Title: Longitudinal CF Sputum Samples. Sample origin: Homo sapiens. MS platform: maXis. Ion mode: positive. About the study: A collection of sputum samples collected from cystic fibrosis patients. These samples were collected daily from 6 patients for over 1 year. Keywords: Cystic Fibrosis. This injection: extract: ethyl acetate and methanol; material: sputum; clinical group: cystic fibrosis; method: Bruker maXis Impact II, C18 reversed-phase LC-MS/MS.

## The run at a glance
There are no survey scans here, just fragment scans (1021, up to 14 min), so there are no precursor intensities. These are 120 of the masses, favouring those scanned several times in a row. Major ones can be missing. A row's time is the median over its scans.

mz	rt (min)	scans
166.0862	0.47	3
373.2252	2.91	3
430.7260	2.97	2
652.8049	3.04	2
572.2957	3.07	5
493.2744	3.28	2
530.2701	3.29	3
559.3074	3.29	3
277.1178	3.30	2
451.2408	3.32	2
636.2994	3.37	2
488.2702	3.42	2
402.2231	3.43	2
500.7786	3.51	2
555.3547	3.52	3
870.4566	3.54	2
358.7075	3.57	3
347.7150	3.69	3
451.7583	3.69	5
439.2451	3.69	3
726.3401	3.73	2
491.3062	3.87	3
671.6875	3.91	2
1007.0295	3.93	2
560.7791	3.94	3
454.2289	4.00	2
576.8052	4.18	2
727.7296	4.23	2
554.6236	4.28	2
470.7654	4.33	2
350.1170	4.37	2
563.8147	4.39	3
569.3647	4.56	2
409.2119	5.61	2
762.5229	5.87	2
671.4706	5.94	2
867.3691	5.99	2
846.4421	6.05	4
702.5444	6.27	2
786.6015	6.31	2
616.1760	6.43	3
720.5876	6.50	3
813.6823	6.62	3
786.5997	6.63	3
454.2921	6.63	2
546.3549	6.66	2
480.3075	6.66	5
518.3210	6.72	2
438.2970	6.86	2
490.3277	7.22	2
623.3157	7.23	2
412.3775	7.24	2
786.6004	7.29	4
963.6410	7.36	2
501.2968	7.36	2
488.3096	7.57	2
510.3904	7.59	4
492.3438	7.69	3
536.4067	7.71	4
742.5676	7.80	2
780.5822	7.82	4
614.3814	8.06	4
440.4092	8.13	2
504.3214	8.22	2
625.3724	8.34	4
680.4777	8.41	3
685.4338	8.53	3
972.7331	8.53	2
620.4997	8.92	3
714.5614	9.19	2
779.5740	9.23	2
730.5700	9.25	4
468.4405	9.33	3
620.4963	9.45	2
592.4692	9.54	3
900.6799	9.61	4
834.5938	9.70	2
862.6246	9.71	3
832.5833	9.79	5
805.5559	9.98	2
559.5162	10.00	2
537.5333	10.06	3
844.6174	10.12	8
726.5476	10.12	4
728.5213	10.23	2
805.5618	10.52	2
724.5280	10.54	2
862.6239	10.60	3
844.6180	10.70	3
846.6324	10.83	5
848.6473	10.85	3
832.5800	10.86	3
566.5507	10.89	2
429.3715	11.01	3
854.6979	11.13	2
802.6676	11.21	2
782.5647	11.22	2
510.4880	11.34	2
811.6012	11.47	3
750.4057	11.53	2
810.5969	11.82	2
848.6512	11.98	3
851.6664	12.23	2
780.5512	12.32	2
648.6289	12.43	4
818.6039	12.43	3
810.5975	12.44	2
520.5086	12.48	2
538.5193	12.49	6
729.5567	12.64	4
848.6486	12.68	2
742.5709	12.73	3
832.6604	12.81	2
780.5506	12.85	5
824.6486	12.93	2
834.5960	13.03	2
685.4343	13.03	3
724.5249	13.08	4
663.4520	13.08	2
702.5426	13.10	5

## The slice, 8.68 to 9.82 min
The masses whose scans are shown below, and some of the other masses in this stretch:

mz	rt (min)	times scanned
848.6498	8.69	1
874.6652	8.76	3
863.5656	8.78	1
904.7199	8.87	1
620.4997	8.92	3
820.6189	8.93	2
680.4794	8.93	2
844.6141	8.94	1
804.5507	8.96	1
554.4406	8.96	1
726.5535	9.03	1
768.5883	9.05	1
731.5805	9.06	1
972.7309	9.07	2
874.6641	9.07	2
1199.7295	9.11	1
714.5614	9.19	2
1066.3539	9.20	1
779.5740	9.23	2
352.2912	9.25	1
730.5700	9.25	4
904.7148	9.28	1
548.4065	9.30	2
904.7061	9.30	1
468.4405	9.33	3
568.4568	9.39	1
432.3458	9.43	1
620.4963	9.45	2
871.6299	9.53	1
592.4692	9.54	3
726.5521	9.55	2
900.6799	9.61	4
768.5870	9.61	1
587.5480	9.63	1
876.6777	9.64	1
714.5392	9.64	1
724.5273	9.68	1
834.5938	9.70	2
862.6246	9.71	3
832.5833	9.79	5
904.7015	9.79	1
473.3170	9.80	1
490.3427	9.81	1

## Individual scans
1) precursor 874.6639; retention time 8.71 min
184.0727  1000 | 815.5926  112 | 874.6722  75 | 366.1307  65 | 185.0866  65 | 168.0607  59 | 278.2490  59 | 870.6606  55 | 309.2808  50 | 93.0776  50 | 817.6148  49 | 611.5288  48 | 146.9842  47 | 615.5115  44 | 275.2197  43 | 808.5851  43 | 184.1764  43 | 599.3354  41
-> Probably PC O-44:7, C52H92NO7P, as [M+H]+.
Fragment ions: 146.9842 = C4H4O4P+; 275.2197 = C15H31O4+; 615.5115 = C36H72O5P+; 815.5926 = C49H84O7P+ (C3H9N lost); 874.6722 = precursor

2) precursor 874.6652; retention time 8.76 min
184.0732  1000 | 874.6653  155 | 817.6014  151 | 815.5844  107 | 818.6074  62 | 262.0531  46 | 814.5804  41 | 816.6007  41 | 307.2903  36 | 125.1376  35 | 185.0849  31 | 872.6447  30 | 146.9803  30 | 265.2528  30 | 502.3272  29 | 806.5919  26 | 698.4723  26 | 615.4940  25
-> A weak lead: PC O-44:7, C52H92NO7P, [M+H]+. A better scan would help confirm this.

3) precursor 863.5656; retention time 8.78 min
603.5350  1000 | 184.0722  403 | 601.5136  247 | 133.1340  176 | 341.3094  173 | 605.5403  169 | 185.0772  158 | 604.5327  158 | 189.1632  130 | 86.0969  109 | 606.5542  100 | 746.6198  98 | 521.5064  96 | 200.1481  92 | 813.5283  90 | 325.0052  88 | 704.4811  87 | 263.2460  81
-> By mass alone: 133.1340 C6H17N2O+, 86.0969 C5H12N+.

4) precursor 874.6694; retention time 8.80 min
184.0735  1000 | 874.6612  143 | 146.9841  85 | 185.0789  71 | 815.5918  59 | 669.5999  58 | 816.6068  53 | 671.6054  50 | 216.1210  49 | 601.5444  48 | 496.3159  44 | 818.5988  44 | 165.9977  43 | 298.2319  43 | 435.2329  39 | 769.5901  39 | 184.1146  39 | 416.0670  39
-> Likely formula C52H92NO7P ([M+H]+, ion C52H93NO7P+). A better scan would help confirm this.
Fragment ions: 146.9841 = C4H4O4P+; 496.3159 = C27H47NO5P+; 815.5918 = C49H84O7P+ (C3H9N lost); 874.6612 = precursor

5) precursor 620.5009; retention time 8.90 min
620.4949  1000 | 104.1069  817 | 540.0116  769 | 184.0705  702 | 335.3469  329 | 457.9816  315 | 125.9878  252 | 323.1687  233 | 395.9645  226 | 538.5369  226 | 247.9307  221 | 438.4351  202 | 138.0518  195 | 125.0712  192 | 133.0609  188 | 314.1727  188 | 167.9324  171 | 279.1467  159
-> By mass alone: 125.0712 C6H9N2O+, 104.1069 C5H14NO+. Often a marker: 104.1069 (choline); isomers are possible.

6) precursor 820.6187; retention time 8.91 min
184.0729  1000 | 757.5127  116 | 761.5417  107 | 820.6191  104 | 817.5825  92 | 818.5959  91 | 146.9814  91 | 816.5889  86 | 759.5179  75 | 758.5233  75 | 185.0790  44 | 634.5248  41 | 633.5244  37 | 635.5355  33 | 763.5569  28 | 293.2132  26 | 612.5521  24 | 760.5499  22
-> Probably PC O-40:6, C48H86NO7P, as [M+H]+. A better scan would help confirm this.

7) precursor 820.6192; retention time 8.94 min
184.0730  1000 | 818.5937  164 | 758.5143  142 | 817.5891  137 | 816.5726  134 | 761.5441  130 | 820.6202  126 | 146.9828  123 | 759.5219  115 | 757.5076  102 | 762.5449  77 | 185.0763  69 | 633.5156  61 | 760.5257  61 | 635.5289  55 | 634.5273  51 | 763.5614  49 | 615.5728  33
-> Likely formula C48H86NO7P ([M+H]+, ion C48H87NO7P+). Class: Glycerophospholipids. A better scan would help confirm this.
Fragment ions: 761.5441 = C45H78O7P+ (C3H9N lost); 762.5449 = C44H77NO7P+ (C4H10 lost); 763.5614 = C45H80O7P+ (C3H7N lost); 820.6202 = precursor

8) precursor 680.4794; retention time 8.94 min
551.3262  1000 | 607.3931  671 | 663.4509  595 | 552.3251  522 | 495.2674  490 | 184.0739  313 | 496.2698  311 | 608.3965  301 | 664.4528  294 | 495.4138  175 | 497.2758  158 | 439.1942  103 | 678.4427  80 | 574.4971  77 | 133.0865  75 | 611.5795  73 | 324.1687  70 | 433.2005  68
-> Tentative composition C42H67NO4P+.
Fragment ions: 495.2674 = C30H40O4P+; 496.2698 = C30H41O4P+•; 551.3262 = C34H48O4P+; 552.3251 = C33H47NO4P+; 574.4971 = C40H64NO+; 607.3931 = C38H56O4P+ (C4H11N lost); 663.4509 = C42H64O4P+ (NH3 lost)

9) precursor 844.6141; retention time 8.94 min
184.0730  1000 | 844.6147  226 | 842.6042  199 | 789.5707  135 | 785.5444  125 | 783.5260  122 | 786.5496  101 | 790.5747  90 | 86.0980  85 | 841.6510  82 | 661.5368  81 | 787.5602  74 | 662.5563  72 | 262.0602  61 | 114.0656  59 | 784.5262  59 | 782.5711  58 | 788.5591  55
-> Neutral losses: C3H9N to 785.5444. By mass alone: 114.0656 C4H8N3O+.

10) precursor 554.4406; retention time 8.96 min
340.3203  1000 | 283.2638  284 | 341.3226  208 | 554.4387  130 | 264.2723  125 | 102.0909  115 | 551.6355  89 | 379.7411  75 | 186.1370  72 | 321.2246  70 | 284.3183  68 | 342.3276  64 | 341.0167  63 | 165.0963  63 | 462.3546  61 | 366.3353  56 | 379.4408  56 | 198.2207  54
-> Tentative composition C32H60NO6+.
Ranked candidates for C32H61NO7 [M+H-H2O]+: CCCCCCCCCCCCCC=CC(O)C(COC1OC(CC)C(O)C(O)C1O)NC(=O)CCCCCC 0.21; none of these 0.79
Fragment ions: 102.0909 = C5H12NO+; 198.2207 = C13H28N+; 283.2638 = C18H35O2+; 340.3203 = C21H42NO2+; 366.3353 = C23H44NO2+; 554.4387 = precursor

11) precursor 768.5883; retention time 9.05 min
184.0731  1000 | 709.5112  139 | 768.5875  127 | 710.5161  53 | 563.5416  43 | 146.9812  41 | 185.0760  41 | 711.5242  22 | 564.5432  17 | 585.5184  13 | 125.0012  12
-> Likely formula C44H82NO7P ([M+H]+, ion C44H83NO7P+). A better scan would help confirm this.
Fragment ions: 709.5112 = C41H74O7P+ (C3H9N lost); 768.5875 = precursor

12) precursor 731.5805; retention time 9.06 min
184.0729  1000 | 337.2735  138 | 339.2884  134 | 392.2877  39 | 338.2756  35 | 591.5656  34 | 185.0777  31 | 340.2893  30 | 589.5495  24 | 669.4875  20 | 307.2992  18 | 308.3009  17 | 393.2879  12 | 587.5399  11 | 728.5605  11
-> Tentative composition C41H81NO7P+. What was isolated is the M+1 isotope of that ion.

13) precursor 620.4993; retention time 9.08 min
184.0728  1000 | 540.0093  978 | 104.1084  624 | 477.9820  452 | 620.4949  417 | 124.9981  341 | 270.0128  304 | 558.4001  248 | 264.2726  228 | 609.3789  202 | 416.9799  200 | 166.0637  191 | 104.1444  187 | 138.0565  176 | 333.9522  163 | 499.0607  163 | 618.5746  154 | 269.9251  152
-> A weak lead: LPC O-26:1, C34H70NO6P, [M+H]+. Some main peaks are unassigned, so the spectrum may be mixed.

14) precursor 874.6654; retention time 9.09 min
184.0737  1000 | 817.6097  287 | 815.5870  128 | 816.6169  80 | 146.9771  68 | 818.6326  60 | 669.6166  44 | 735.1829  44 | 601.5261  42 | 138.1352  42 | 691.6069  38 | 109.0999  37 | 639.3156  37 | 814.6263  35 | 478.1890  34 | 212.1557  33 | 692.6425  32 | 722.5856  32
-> Probably PC O-44:7, C52H92NO7P, as [M+H]+.
Fragment ions: 669.6166 = C45H81O3+; 817.6097 = C49H86O7P+ (C3H7N lost)

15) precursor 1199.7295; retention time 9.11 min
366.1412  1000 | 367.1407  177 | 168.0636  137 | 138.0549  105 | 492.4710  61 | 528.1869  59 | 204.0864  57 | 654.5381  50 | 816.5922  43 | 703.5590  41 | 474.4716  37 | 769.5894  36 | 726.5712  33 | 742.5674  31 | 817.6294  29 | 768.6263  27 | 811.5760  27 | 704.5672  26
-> Tentative composition C58H107N2O23+. A better scan would help confirm this.
Ranked candidates for C58H106N2O23 [M+H]+: GA1 d18:1/14:0, CCCCCCCCCCCCCC=CC(O)C(COC1OC(CO)C(OC2OC(CO)C(OC3OC(CO)C(O)C(OC4OC(CO)C(O)C(O)C4O)C3NC(C)=O)C(O)C2O)C(O)C1O)NC(=O)CCCCCCCCCCCCC 0.06; GA1 d18:0/36:5, CCCCC=CCCCCCCCC(=O)NC(COC1OC(CO)C(OC2OC(CO)C(OC3OC(CO)C(O)C(OC4OC(CO)C(O)C(O)C4O)C3NC(C)=O)C(O)C2O)C(O)C1O)C(O)CCCCCCCCCCCCCCC 0.05; Gb4Cer d18:0/14:1, CCCCC=CCCCCCCCC(=O)NC(COC1OC(CO)C(OC2OC(CO)C(OC3OC(CO)C(O)C(OC4OC(CO)C(O)C(O)C4NC(C)=O)C3O)C(O)C2O)C(O)C1O)C(O)CCCCCCCCCCCCCCC 0.03; Gb4Cer d18:1/14:0, CCCCCCCCCCCCCC=CC(O)C(COC1OC(CO)C(OC2OC(CO)C(OC3OC(CO)C(O)C(OC4OC(CO)C(O)C(O)C4NC(C)=O)C3O)C(O)C2O)C(O)C1O)NC(=O)CCCCCCCCCCCCC 0.03; GA1 d20:1/12:0, CCCCCCCCCCCCCCCC=CC(O)C(COC1OC(CO)C(OC2OC(CO)C(OC3OC(CO)C(O)C(OC4OC(CO)C(O)C(O)C4O)C3NC(C)=O)C(O)C2O)C(O)C1O)NC(=O)CCCCCCCCCCC 0.03; none of these 0.80
Fragment ions: 138.0549 = C7H8NO2+; 204.0864 = C8H14NO5+; 367.1407 = C21H21NO5+•; 703.5590 = C42H75N2O6+

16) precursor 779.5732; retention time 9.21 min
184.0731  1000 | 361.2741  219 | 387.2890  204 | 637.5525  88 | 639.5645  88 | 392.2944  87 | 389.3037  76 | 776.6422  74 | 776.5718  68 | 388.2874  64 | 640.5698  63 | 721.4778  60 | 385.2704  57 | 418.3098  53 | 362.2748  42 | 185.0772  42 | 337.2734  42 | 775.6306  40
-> Tentative composition C45H81NO7P+.

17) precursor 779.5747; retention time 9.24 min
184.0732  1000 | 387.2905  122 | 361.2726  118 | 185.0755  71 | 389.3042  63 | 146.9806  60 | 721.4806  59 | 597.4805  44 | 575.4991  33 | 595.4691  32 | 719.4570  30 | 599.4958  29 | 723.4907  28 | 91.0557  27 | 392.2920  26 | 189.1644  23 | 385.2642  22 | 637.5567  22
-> Tentative composition C45H81NO7P+.

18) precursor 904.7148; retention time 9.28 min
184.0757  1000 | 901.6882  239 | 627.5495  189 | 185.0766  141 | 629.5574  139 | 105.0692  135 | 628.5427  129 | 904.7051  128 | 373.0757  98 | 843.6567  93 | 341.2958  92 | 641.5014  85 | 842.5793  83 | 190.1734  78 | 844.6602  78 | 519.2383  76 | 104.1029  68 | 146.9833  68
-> A weak lead: PC O-46:6, C54H98NO7P, [M+H]+.
Fragment ions: 105.0692 = C8H9+; 146.9833 = C4H4O4P+; 628.5427 = C37H75NO4P+; 641.5014 = C41H70O3P+; 843.6567 = C52H92O6P+ (C2H7NO lost); 844.6602 = C51H91NO6P+ (C3H8O lost); 904.7051 = precursor

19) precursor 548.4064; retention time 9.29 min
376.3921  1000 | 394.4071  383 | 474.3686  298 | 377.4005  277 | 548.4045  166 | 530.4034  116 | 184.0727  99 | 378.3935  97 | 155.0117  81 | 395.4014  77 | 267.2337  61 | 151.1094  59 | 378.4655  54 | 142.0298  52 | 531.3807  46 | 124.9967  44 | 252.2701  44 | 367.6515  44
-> Probably LPE O-24:2, C29H58NO6P, as [M+H]+.
Fragment ions: 376.3921 = C26H50N+; 474.3686 = C26H53NO4P+ (C3H6O2 lost); 531.3807 = C29H56O6P+ (NH3 lost); 548.4045 = precursor

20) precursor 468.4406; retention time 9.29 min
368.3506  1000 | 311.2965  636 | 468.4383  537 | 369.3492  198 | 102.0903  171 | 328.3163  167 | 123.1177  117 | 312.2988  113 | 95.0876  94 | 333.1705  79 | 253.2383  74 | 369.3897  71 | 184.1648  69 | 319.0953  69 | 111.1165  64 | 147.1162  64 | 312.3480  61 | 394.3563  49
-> Tentatively CCCCCCCCCCCCCCCCCC(=O)OCCN1C(C)(C)CC(O)CC1(C)C or a related isomer (C29H57NO3, [M+H]+). A better scan would help confirm this.
Fragment ions: 102.0903 = C5H12NO+; 111.1165 = C8H15+; 147.1162 = C11H15+; 368.3506 = C23H46NO2+; 369.3492 = C27H45+; 468.4383 = precursor

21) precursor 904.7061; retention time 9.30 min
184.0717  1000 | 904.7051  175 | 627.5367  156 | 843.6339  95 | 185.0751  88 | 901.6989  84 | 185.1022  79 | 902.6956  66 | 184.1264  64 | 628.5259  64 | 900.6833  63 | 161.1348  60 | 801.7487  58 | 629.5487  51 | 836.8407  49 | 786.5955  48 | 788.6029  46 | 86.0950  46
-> Tentative composition C54H97NO7P+. What was isolated is the M+2 isotope of that ion.

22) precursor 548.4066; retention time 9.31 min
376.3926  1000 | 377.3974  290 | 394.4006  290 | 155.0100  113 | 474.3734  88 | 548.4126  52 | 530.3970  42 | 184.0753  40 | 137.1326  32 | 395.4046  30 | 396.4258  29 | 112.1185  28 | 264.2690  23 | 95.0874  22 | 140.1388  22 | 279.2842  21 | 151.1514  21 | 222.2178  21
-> Tentative composition C29H59NO6P+. A better scan would help confirm this.
Fragment ions: 155.0100 = C3H8O5P+; 376.3926 = C26H50N+; 530.3970 = C29H57NO5P+ (H2O lost); 548.4126 = precursor

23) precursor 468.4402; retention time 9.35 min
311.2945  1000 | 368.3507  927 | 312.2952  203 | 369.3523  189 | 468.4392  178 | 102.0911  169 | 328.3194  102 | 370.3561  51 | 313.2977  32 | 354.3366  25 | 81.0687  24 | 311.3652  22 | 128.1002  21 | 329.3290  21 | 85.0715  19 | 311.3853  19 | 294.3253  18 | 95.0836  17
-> Tentatively CCCCCCCCCCCCCCCCCC(=O)OCCN1C(C)(C)CC(O)CC1(C)C or a related isomer (C29H57NO3, [M+H]+).
Fragment ions: 102.0911 = C5H12NO+; 311.2945 = C20H39O2+; 328.3194 = C20H42NO2+; 368.3507 = C23H46NO2+; 468.4392 = precursor

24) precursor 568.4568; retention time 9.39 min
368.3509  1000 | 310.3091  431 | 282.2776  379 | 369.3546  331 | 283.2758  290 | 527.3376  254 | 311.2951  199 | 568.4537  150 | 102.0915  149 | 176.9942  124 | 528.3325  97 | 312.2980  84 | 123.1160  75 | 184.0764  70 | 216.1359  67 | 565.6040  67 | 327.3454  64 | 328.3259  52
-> Ranked ion formulas (unconfirmed): C33H62NO6+, score 0.61. Assuming C33H62NO6+: peaks explained: 368.3509 C23H46NO2+, 311.2951 C20H39O2+, 310.3091 C20H40NO+, 282.2776 C18H36NO+, 123.1160 C9H15+.

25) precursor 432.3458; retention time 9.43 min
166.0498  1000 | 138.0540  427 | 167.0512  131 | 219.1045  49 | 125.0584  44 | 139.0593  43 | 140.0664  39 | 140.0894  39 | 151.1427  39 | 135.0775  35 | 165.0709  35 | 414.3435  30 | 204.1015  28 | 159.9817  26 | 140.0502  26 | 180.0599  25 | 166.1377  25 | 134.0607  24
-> Tentative composition C27H46NO3+. A better scan would help confirm this.
Fragment ions: 138.0540 = C7H8NO2+; 166.0498 = C8H8NO3+

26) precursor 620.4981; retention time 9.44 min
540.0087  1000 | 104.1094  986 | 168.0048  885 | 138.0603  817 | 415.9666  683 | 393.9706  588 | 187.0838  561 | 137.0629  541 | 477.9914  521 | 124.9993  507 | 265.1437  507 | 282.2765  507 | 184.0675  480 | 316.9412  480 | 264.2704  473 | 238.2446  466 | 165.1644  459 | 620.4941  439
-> Tentative composition C34H71NO6P+. A better scan would help confirm this. Some main peaks are unassigned, so the spectrum may be mixed.

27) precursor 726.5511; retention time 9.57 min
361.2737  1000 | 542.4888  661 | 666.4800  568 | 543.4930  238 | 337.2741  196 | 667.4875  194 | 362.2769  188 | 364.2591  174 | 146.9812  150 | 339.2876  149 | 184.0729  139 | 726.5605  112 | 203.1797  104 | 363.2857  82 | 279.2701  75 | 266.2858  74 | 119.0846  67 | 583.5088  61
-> By mass alone: 119.0846 C9H11+.

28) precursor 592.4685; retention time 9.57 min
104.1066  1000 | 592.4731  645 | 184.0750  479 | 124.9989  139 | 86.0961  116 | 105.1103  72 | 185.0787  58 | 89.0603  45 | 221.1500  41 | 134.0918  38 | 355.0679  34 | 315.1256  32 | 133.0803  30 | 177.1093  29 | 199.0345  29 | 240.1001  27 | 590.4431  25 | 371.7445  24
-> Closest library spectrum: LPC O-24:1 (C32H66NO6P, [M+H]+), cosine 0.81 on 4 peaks; too weak to name it. By mass alone: 104.1066 C5H14NO+, 86.0961 C5H12N+. Often a marker: 104.1066 (choline); isomers are possible.

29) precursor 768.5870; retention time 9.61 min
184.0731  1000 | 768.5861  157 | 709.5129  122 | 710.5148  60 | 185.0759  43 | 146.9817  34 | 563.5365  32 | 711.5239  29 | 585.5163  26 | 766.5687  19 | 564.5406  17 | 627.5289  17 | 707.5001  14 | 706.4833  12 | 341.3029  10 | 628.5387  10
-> A weak lead: PC O-36:4, C44H82NO7P, [M+H]+. A better scan would help confirm this.
Fragment ions: 709.5129 = C41H74O7P+ (C3H9N lost); 768.5861 = precursor

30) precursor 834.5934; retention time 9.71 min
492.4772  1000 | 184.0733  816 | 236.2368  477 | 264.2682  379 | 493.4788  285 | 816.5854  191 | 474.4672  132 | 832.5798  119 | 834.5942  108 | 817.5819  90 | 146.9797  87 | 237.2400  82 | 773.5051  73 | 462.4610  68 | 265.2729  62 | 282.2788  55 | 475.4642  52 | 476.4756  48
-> Formula C44H83NO13 ([M+H]+), rings plus double bonds: 4. No structure assigned.
Fragment ions: 236.2368 = C16H30N+; 264.2682 = C18H34N+; 282.2788 = C18H36NO+; 474.4672 = C32H60NO+; 492.4772 = C32H62NO2+; 816.5854 = C44H82NO12+ (H2O lost); 834.5942 = precursor

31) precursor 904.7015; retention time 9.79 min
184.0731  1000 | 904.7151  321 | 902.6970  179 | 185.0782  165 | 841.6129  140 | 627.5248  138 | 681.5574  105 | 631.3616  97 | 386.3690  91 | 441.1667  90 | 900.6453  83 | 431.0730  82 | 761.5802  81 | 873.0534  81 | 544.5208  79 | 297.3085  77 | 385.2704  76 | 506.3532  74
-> A weak lead: PC O-46:7, C54H96NO7P, [M+H]+. What was isolated is the M+2 isotope of that ion.

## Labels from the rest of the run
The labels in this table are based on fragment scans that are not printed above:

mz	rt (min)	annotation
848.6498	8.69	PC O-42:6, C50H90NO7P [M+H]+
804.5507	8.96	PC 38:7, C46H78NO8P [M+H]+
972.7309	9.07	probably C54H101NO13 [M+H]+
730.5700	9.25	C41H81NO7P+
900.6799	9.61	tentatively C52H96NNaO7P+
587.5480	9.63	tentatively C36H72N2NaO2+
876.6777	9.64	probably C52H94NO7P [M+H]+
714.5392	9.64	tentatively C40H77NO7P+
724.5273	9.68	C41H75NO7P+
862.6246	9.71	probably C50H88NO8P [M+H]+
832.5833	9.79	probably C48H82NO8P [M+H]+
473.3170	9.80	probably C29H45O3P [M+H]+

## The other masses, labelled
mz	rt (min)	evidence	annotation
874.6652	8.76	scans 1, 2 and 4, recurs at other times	likely PC O-44:7, C52H92NO7P [M+H]+ (perhaps background, or a peak's tail)
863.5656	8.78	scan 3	unknown
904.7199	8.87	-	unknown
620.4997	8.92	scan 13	tentatively LPC O-26:1, C34H70NO6P [M+H]+ (the spectrum may be mixed)
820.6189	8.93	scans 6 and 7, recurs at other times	likely PC O-40:6, C48H86NO7P [M+H]+ (perhaps background, or a peak's tail)
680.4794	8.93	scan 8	tentatively C42H67NO4P+
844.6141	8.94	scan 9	unknown
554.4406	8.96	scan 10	tentatively C32H60NO6+
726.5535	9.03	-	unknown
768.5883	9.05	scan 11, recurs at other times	probably C44H82NO7P [M+H]+ (perhaps background, or a peak's tail)
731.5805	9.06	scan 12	perhaps an isotope peak of C41H81NO7P+
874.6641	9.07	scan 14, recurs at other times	likely PC O-44:7, C52H92NO7P [M+H]+ (perhaps background, or a peak's tail)
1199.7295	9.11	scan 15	tentatively C58H107N2O23+
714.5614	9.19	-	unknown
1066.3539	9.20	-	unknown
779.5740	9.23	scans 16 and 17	perhaps an isotope peak of C45H81NO7P+
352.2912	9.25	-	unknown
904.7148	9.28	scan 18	tentatively PC O-46:6, C54H98NO7P [M+H]+
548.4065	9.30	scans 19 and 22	likely LPE O-24:2, C29H58NO6P [M+H]+
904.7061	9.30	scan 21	perhaps an isotope peak of C54H97NO7P+
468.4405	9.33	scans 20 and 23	tentatively CCCCCCCCCCCCCCCCCC(=O)OCCN1C(C)(C)CC(O)CC1(C)C or an isomer, C29H57NO3 [M+H]+, usually a lab contaminant
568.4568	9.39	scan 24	unknown
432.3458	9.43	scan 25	tentatively C27H46NO3+
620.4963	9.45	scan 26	tentatively C34H71NO6P+ (the spectrum may be mixed)
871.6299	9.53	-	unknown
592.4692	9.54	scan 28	unknown
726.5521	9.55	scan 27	unknown
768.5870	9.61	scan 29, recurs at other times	tentatively PC O-36:4, C44H82NO7P [M+H]+ (perhaps background, or a peak's tail)
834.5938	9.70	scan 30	probably C44H83NO13 [M+H]+
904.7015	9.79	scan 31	perhaps an isotope peak of C54H97NO7P+
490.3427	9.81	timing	probably [M+NH4]+ of the molecule that gives 473.3170 (C29H45O3P)

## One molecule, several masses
- At 9.80 min, 2 masses probably come from one molecule, C29H45O3P: 473.3170 [M+H]+ and 490.3427 [M+NH4]+.